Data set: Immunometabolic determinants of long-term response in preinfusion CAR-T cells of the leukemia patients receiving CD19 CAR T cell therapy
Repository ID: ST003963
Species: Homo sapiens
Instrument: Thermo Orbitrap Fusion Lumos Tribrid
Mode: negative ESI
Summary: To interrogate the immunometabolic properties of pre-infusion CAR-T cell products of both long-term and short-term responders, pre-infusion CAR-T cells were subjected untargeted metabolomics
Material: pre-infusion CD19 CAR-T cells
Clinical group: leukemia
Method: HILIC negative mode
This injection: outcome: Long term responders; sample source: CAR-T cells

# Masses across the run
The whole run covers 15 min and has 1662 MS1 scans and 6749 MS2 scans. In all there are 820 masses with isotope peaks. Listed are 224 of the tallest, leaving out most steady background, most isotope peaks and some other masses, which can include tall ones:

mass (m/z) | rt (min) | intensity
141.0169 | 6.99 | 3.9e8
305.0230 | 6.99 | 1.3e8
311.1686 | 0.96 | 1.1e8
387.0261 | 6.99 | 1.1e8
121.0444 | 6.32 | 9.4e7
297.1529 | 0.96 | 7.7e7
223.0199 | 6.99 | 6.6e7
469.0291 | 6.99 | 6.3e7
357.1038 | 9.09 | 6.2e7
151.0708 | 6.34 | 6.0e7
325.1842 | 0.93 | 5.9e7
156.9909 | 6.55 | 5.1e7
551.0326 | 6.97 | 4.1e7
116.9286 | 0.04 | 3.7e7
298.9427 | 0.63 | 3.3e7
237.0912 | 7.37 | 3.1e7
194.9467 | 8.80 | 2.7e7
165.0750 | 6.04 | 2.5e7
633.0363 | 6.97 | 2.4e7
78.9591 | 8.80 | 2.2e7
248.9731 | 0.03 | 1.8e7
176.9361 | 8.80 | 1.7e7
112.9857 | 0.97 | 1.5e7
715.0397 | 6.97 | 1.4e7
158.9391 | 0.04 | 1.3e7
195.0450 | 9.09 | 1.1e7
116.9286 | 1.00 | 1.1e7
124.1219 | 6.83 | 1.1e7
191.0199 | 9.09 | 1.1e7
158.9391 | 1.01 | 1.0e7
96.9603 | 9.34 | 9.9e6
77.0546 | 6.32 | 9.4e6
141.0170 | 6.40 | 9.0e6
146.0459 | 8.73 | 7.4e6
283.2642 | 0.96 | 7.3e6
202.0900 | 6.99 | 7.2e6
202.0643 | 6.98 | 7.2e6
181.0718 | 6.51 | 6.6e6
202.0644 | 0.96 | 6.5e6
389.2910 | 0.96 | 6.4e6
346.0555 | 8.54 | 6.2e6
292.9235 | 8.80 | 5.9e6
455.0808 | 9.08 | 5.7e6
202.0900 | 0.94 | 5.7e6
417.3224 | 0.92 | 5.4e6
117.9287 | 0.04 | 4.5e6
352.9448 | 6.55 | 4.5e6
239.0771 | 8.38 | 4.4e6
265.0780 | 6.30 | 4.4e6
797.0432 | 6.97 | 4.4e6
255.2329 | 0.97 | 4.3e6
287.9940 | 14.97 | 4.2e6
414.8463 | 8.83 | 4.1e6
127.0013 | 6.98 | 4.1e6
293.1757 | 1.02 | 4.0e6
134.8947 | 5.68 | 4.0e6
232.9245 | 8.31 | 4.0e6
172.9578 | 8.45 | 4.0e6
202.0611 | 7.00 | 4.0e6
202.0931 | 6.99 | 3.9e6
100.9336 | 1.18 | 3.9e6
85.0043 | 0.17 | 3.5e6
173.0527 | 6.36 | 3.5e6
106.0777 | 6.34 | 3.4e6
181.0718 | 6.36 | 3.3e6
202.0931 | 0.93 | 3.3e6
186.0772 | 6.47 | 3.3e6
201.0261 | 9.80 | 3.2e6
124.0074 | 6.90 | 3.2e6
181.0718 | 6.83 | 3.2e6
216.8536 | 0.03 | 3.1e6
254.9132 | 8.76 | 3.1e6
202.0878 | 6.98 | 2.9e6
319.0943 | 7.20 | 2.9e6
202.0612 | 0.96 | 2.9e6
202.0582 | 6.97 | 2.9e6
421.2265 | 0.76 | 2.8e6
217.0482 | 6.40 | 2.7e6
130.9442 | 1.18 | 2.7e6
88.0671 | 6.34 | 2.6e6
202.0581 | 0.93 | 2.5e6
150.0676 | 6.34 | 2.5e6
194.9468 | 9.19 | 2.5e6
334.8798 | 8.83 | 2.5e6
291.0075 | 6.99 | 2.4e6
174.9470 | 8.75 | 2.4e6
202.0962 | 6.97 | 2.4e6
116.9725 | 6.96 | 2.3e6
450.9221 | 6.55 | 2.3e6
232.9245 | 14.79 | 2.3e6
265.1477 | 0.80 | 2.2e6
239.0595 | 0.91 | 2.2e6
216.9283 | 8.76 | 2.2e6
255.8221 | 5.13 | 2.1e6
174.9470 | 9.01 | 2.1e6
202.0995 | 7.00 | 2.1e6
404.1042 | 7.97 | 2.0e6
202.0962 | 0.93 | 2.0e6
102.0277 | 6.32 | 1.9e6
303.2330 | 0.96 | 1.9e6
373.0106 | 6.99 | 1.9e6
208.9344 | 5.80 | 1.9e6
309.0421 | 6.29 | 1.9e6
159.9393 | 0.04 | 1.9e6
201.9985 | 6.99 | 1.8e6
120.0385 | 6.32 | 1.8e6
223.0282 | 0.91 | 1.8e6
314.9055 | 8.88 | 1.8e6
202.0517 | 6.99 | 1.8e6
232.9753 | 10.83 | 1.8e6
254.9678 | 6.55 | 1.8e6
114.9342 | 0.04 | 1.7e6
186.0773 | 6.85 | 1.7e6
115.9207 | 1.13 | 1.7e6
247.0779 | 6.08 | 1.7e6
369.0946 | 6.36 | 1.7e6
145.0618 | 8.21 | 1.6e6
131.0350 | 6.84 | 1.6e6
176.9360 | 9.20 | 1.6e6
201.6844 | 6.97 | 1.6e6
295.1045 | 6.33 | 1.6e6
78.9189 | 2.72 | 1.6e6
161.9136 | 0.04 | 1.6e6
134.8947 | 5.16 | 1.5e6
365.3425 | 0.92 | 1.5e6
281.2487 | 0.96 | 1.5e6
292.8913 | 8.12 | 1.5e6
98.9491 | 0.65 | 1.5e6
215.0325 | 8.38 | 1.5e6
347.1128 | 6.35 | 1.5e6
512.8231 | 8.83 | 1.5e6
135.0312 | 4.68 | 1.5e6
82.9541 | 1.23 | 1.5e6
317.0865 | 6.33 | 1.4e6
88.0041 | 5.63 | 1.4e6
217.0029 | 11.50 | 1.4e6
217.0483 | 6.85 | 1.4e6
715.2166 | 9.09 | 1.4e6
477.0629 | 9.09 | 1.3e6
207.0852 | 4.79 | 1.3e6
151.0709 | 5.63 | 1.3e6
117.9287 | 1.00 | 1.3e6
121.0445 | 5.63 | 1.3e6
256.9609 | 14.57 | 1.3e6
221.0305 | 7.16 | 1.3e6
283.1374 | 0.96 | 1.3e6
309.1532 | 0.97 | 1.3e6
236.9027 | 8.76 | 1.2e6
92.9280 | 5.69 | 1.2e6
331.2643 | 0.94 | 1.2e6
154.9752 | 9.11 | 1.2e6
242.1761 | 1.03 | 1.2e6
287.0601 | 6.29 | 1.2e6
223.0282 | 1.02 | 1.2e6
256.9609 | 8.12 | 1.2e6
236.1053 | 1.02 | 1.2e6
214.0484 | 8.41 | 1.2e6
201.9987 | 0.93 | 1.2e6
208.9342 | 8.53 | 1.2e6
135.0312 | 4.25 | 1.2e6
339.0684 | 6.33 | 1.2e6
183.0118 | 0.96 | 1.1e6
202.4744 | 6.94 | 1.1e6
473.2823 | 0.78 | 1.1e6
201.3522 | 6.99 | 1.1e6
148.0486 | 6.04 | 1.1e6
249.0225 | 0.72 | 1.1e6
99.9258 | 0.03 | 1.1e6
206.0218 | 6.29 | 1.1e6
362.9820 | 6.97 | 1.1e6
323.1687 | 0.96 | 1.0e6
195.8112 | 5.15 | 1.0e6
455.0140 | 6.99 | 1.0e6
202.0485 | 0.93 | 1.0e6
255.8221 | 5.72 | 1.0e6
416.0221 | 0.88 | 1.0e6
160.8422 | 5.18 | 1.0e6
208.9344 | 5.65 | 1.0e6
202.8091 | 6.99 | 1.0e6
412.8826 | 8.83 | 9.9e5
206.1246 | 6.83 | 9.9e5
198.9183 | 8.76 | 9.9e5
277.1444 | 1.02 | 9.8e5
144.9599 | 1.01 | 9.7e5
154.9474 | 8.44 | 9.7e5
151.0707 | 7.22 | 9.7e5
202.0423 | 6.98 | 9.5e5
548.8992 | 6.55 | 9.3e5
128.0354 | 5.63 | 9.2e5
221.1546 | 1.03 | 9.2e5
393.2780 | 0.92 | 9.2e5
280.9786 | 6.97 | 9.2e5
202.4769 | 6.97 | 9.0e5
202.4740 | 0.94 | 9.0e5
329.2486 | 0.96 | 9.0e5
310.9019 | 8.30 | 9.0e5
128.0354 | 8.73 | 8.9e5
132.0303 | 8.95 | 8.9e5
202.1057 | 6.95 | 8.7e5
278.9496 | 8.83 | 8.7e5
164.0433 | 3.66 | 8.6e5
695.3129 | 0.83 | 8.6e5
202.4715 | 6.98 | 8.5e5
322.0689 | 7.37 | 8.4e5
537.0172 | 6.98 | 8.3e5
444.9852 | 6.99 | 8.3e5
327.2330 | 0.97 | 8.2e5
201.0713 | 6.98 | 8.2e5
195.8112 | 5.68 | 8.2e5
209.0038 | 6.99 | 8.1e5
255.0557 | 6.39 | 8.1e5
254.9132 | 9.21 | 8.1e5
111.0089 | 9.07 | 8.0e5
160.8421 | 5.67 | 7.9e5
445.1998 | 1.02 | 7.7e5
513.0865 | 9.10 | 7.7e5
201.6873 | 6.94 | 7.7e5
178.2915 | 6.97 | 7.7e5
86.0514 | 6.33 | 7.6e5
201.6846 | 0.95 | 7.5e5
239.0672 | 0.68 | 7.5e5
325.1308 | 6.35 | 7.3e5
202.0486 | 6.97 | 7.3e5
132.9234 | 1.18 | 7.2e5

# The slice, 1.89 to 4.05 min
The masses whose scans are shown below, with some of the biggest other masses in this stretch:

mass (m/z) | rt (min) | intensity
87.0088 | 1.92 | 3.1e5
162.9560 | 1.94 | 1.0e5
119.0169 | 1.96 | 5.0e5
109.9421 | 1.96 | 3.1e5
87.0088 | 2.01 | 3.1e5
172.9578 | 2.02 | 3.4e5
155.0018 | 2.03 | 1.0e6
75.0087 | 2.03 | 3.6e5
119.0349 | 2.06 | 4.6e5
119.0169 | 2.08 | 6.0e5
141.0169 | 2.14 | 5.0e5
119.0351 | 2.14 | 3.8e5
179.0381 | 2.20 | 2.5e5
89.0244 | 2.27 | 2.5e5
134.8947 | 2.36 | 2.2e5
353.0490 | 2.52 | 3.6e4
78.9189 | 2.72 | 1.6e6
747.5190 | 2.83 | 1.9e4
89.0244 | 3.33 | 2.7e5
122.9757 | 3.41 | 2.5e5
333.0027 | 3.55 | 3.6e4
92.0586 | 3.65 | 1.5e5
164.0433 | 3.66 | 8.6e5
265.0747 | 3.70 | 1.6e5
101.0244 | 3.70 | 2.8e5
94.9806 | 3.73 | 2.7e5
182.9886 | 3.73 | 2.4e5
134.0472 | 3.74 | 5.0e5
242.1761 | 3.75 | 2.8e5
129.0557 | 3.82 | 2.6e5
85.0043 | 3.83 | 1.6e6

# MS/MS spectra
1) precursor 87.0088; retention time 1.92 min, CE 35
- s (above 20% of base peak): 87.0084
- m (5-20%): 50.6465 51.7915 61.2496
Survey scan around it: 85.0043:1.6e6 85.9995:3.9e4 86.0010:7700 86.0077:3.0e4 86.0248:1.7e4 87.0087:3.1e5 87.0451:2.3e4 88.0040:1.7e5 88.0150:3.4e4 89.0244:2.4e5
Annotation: Composition C3H3O3-; not identified further. This scan alone may not settle the call.

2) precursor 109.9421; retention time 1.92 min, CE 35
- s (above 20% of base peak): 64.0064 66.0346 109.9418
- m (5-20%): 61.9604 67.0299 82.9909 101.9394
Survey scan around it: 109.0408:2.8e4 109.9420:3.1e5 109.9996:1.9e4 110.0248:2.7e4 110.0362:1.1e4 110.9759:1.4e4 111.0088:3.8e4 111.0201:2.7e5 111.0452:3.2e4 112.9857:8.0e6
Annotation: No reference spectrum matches. Formula: undetermined.

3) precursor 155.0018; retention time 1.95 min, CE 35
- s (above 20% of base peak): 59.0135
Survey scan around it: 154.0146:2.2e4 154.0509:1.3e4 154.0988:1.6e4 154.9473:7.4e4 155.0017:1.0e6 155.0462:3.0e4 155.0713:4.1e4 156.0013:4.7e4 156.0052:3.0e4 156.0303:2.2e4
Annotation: Best ion formula, uncertain: C3H7O5S-. This spectrum alone may not be enough to confirm it.
Assigned peaks:
  m/z 59.0135 C2H3O2-
Chance of each structure for C3H8O5S [M-H]-:
  0.45 LLQ, O=S(=O)(O)CC(O)CO
  0.03 2,2-dihydroxypropane-1-sulfonic acid, CC(O)(O)CS(=O)(=O)O
  0.52 something else

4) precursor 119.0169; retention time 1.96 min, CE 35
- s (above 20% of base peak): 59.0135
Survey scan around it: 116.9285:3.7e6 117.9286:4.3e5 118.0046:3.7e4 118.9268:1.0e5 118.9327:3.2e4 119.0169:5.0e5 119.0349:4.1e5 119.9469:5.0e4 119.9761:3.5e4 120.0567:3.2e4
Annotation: Likely formula C4H8O2S ([M-H]-, ion C4H7O2S-). The spectrum may be mixed.
Assigned peaks:
  m/z 59.0135 C2H3O2-
Chance of each structure for C4H8O2S [M-H]-:
  0.21 3-(Methylthio)propionic acid, CSCCC(=O)O
  0.03 2-sulfanylethyl acetate, CC(=O)OCCS
  0.76 something else

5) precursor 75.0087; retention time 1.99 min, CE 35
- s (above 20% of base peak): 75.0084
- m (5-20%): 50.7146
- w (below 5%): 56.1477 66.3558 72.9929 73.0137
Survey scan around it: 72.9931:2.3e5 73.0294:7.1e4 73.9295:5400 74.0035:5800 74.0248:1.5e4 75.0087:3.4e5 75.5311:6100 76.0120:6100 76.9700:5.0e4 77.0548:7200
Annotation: Likely formula C2H4O3 ([M-H]-, ion C2H3O3-).

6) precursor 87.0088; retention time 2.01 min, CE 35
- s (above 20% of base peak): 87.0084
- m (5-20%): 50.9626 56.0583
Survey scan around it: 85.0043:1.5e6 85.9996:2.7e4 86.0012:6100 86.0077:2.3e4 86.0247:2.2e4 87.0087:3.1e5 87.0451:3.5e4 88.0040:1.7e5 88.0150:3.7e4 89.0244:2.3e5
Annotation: Composition C3H3O3-; not identified further. This scan alone may not settle the call.

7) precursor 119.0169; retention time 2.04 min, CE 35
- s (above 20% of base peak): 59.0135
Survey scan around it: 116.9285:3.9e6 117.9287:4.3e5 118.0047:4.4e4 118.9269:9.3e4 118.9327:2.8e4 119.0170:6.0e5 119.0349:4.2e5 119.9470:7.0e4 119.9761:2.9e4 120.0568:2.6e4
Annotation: Likely formula C4H8O2S ([M-H]-, ion C4H7O2S-).
Assigned peaks:
  m/z 59.0135 C2H3O2-
Chance of each structure for C4H8O2S [M-H]-:
  0.21 3-(Methylthio)propionic acid, CSCCC(=O)O
  0.03 2-sulfanylethyl acetate, CC(=O)OCCS
  0.76 something else

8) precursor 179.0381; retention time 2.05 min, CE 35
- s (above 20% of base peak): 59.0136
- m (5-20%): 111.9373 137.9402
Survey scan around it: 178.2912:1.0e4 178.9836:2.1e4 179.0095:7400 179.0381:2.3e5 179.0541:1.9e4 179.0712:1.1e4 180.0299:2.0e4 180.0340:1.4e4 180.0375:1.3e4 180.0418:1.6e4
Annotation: Best ion formula, uncertain: C6H11O4S-. Another ion of the same compound would help confirm this.
Assigned peaks:
  m/z 59.0136 C2H3O2-

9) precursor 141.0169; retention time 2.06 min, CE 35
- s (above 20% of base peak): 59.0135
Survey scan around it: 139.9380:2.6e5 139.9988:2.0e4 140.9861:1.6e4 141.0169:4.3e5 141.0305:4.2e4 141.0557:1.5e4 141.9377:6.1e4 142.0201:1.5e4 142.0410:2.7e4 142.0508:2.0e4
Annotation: Likely formula C4H8O4 ([M+Na-2H]-, ion C4H6NaO4-). Another ion of the same compound would help confirm this.
Assigned peaks:
  m/z 59.0135 C2H3O2-

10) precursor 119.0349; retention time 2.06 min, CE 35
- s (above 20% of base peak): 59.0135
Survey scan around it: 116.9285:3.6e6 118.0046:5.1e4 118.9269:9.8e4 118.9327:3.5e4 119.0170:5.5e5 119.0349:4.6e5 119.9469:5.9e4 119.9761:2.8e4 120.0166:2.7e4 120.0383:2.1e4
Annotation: Composition C4H7O4-; not identified further. The spectrum may be mixed.
Assigned peaks:
  m/z 59.0135 C2H3O2-

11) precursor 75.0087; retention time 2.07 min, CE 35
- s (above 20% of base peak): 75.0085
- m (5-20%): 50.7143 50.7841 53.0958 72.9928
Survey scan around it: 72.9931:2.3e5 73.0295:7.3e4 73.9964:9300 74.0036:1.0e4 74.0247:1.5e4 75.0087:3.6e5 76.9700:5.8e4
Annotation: Composition C2H3O3-; not identified further. This scan alone may not settle the call.

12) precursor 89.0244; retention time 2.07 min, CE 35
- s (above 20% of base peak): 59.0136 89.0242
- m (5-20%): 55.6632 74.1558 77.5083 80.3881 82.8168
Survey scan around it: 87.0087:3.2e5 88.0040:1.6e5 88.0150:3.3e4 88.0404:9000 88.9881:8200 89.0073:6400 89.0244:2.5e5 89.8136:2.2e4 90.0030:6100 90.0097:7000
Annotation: Composition C3H5O3-; not identified further. This scan alone may not settle the call.

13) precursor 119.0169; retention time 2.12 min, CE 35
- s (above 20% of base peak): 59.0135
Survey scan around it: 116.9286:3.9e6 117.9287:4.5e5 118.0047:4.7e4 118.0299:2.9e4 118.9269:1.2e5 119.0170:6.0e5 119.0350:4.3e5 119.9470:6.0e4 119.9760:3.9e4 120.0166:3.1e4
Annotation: Likely formula C4H8O2S ([M-H]-, ion C4H7O2S-). The spectrum may be mixed.
Assigned peaks:
  m/z 59.0135 C2H3O2-
Chance of each structure for C4H8O2S [M-H]-:
  0.21 3-(Methylthio)propionic acid, CSCCC(=O)O
  0.03 2-sulfanylethyl acetate, CC(=O)OCCS
  0.76 something else

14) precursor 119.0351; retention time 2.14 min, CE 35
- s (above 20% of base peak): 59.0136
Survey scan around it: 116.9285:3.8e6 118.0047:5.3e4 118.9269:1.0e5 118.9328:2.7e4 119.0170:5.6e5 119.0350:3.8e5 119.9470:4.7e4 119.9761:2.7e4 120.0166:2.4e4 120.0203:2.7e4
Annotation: Composition C4H7O4-; not identified further. The spectrum may be mixed.
Assigned peaks:
  m/z 59.0136 C2H3O2-

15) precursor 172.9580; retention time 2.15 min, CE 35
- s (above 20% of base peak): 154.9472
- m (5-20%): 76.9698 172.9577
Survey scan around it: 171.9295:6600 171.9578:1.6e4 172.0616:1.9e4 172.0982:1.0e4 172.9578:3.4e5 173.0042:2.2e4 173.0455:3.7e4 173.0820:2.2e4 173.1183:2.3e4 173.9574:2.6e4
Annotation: Likely inorganic or metal-containing ion.

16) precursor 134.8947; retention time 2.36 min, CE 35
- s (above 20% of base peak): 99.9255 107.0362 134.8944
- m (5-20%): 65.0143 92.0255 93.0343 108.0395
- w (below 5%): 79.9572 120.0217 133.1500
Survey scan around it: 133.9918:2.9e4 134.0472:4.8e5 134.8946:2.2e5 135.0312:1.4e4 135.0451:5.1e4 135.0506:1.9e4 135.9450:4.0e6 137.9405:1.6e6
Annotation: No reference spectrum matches. Formula: undetermined.

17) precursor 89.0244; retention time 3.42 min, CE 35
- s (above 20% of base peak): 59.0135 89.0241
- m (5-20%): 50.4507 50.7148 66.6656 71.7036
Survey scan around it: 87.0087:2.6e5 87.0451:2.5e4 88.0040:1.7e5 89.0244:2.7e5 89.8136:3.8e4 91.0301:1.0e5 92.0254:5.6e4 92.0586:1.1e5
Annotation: Likely formula C3H6O3 ([M-H]-, ion C3H5O3-). This scan alone may not settle the call.
Assigned peaks:
  m/z 89.0241 C3H5O3- precursor
  m/z 59.0135 C2H3O2-
Chance of each structure for C3H6O3 [M-H]-:
  0.32 3-hydroxypropionic acid, O=C(O)CCO
  0.10 3-(hydroxymethyl)oxiran-2-ol, OCC1OC1O
  0.08 Methoxyacetic acid, COCC(=O)O
  0.50 something else

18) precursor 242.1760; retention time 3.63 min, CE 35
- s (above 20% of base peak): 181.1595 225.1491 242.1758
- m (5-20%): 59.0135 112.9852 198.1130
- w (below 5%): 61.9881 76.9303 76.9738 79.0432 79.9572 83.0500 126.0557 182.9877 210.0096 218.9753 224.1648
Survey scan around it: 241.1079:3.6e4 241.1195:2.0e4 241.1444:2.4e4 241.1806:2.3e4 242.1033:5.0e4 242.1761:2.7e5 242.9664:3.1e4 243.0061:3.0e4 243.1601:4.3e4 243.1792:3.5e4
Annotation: Likely formula C13H25NO3 ([M-H]-, ion C13H24NO3-).
Assigned peaks:
  m/z 242.1758 C13H24NO3- precursor
  m/z 225.1491 C13H21O3-
  m/z 224.1648 C13H22NO2-
  m/z 198.1130 C10H16NO3-
  m/z 181.1595 C12H21O-
  m/z 126.0557 C6H8NO2-
  m/z 83.0500 C5H7O-
  m/z 59.0135 C2H3O2-
Chance of each structure for C13H25NO3 [M-H]-:
  0.07 13-amino-13-oxotridecanoic acid, NC(=O)CCCCCCCCCCCC(=O)O (in silico)
  0.04 2-amino-4-oxotridecanoic acid, CCCCCCCCCC(=O)CC(N)C(=O)O
  0.89 something else

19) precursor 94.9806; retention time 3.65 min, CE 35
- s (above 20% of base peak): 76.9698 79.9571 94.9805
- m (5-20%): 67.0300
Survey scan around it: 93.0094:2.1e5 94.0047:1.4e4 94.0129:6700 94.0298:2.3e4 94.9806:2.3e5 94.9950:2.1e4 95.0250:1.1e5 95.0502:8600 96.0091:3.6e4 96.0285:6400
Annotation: Composition CH3O3S-; not identified further. Possibly formed in the source.
Assigned peaks:
  m/z 94.9805 CH3O3S- precursor
  m/z 76.9698 CHO2S-

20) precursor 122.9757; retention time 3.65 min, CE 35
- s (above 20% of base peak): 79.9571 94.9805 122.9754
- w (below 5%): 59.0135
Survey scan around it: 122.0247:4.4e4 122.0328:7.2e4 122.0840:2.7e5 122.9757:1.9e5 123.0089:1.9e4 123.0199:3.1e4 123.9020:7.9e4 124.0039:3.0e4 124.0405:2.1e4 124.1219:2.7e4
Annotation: Composition C2H3O4S-; not identified further. Class: Organic sulfonic acids and derivatives.
Assigned peaks:
  m/z 122.9754 C2H3O4S- precursor
  m/z 94.9805 CH3O3S-
  m/z 59.0135 C2H3O2-

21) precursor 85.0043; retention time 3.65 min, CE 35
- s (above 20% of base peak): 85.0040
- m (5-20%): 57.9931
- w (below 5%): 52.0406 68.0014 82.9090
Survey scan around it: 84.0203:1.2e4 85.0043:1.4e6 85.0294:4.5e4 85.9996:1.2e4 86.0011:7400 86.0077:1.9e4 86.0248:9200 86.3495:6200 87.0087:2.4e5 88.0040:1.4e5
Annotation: Likely formula C2H2N2O2 ([M-H]-, ion C2HN2O2-).
Assigned peaks:
  m/z 85.0040 C2HN2O2- precursor
  m/z 68.0014 C2N2O-•
  m/z 57.9931 CNO2-

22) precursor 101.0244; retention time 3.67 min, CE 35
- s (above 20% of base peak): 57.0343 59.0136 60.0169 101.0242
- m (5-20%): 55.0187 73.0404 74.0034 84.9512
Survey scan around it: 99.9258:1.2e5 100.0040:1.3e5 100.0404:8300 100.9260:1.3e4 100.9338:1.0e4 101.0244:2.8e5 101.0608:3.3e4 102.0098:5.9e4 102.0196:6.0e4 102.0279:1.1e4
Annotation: Composition C4H5O3-; not identified further.
Assigned peaks:
  m/z 101.0242 C4H5O3- precursor
  m/z 59.0136 C2H3O2-
  m/z 57.0343 C3H5O-
  m/z 55.0187 C3H3O-

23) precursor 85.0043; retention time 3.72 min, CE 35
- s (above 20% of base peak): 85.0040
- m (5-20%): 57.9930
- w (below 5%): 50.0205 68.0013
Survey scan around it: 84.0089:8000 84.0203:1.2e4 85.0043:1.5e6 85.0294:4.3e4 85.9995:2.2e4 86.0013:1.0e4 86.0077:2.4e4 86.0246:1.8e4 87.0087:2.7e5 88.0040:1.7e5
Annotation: Likely formula C2H2N2O2 ([M-H]-, ion C2HN2O2-).
Assigned peaks:
  m/z 85.0040 C2HN2O2- precursor
  m/z 68.0013 C2N2O-•
  m/z 57.9930 CNO2-

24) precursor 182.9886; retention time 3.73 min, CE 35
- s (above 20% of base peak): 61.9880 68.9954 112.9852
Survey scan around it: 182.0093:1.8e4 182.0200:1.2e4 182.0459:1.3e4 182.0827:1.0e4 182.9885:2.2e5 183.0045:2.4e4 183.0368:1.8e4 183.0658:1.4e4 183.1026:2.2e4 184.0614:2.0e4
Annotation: Composition C3HF6O2-; not identified further. Class: Organooxygen compounds.
Assigned peaks:
  m/z 112.9852 C2F3O2-
  m/z 68.9954 CF3-

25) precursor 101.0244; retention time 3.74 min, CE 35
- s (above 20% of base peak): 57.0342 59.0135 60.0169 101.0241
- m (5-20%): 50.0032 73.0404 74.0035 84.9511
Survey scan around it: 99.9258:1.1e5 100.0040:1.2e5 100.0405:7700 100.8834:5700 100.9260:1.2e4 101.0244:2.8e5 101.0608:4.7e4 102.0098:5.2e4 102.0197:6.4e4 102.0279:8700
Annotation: Composition C4H5O3-; not identified further.
Assigned peaks:
  m/z 101.0241 C4H5O3- precursor
  m/z 59.0135 C2H3O2-
  m/z 57.0342 C3H5O-

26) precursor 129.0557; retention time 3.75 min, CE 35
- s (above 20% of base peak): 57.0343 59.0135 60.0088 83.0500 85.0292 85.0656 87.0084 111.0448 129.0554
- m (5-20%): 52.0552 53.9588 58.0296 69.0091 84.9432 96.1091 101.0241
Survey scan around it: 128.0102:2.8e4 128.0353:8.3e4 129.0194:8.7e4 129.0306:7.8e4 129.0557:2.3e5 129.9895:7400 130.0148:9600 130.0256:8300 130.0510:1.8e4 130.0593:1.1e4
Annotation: Composition C6H9O3-; not identified further.
Assigned peaks:
  m/z 129.0554 C6H9O3- precursor
  m/z 111.0448 C6H7O2-
  m/z 101.0241 C4H5O3-
  m/z 87.0084 C3H3O3-
  m/z 85.0656 C5H9O-
  m/z 85.0292 C4H5O2-
  m/z 83.0500 C5H7O-
  m/z 59.0135 C2H3O2-
  m/z 57.0343 C3H5O-

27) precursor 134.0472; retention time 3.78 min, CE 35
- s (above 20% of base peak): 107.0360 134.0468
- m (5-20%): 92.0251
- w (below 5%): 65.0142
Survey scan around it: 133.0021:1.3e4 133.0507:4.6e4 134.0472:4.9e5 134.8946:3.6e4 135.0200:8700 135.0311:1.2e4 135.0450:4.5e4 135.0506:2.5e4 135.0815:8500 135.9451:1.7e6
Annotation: Best structure, with high confidence: Adenine, Nc1nc[nH]c2ncnc1-2 (C5H5N5, [M-H]-).
Assigned peaks:
  m/z 134.0468 C5H4N5- precursor
  m/z 107.0360 C4H3N4-
  m/z 92.0251 C4H2N3-
  m/z 65.0142 C3HN2-
Chance of each structure for C5H5N5 [M-H]-:
  0.95 Adenine, Nc1nc[nH]c2ncnc1-2
  0.05 something else

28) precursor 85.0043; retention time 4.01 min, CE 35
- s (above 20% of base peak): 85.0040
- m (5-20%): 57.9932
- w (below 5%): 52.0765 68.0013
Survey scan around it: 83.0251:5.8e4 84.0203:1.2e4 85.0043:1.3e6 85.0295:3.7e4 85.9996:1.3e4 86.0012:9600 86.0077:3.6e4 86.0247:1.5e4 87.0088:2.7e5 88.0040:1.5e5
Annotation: Likely formula C2H2N2O2 ([M-H]-, ion C2HN2O2-).
Assigned peaks:
  m/z 85.0040 C2HN2O2- precursor
  m/z 68.0013 C2N2O-•
  m/z 57.9932 CNO2-
Chance of each structure for C2H2N2O2 [M-H]-:
  0.24 1-cyano-N-hydroxyformamide, N#CC(=O)NO
  0.07 Furoxan, [O-][n+]1ccno1
  0.69 something else

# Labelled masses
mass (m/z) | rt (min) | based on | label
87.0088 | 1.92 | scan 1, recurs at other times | probably C3H3O3- (perhaps background, or a peak's tail)
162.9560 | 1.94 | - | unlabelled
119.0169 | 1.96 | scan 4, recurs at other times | probably C4H8O2S [M-H]- (the spectrum may be mixed) (perhaps background, or a peak's tail)
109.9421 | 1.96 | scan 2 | unlabelled
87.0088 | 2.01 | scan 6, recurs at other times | probably C3H3O3- (perhaps background, or a peak's tail)
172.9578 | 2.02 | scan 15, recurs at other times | probably an inorganic or metal-containing ion (perhaps background, or a peak's tail)
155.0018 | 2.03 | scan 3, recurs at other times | tentatively C3H7O5S- (perhaps background, or a peak's tail)
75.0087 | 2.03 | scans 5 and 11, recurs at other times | probably C2H4O3 [M-H]- (perhaps background, or a peak's tail)
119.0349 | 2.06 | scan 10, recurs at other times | C4H7O4- (the spectrum may be mixed) (perhaps background, or a peak's tail)
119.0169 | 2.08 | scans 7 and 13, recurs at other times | probably C4H8O2S [M-H]- (perhaps background, or a peak's tail)
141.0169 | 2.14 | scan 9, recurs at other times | probably C4H8O4 [M+Na-2H]- (perhaps background, or a peak's tail)
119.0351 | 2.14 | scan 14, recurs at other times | C4H7O4- (the spectrum may be mixed) (perhaps background, or a peak's tail)
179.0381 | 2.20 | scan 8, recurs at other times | tentatively C6H11O4S- (perhaps background, or a peak's tail)
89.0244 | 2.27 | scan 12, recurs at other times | probably C3H5O3- (perhaps background, or a peak's tail)
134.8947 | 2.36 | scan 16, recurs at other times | unlabelled (perhaps background, or a peak's tail)
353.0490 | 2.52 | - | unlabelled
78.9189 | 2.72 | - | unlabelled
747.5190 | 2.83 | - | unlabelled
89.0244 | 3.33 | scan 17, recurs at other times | probably C3H6O3 [M-H]- (perhaps background, or a peak's tail)
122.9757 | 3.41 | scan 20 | C2H3O4S-
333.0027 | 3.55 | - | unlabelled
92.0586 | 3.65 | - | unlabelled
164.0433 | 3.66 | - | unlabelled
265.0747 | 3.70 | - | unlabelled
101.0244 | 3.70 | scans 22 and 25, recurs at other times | C4H5O3- (perhaps background, or a peak's tail)
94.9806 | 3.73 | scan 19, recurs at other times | probably CH3O3S- (perhaps background, or a peak's tail)
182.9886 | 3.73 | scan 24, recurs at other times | C3HF6O2- (perhaps background, or a peak's tail)
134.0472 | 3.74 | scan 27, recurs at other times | Adenine, C5H5N5 [M-H]- (perhaps background, or a peak's tail)
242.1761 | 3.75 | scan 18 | probably C13H25NO3 [M-H]-
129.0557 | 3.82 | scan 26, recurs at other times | C6H9O3- (perhaps background, or a peak's tail)
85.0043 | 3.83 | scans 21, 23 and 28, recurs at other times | probably C2H2N2O2 [M-H]- (perhaps background, or a peak's tail)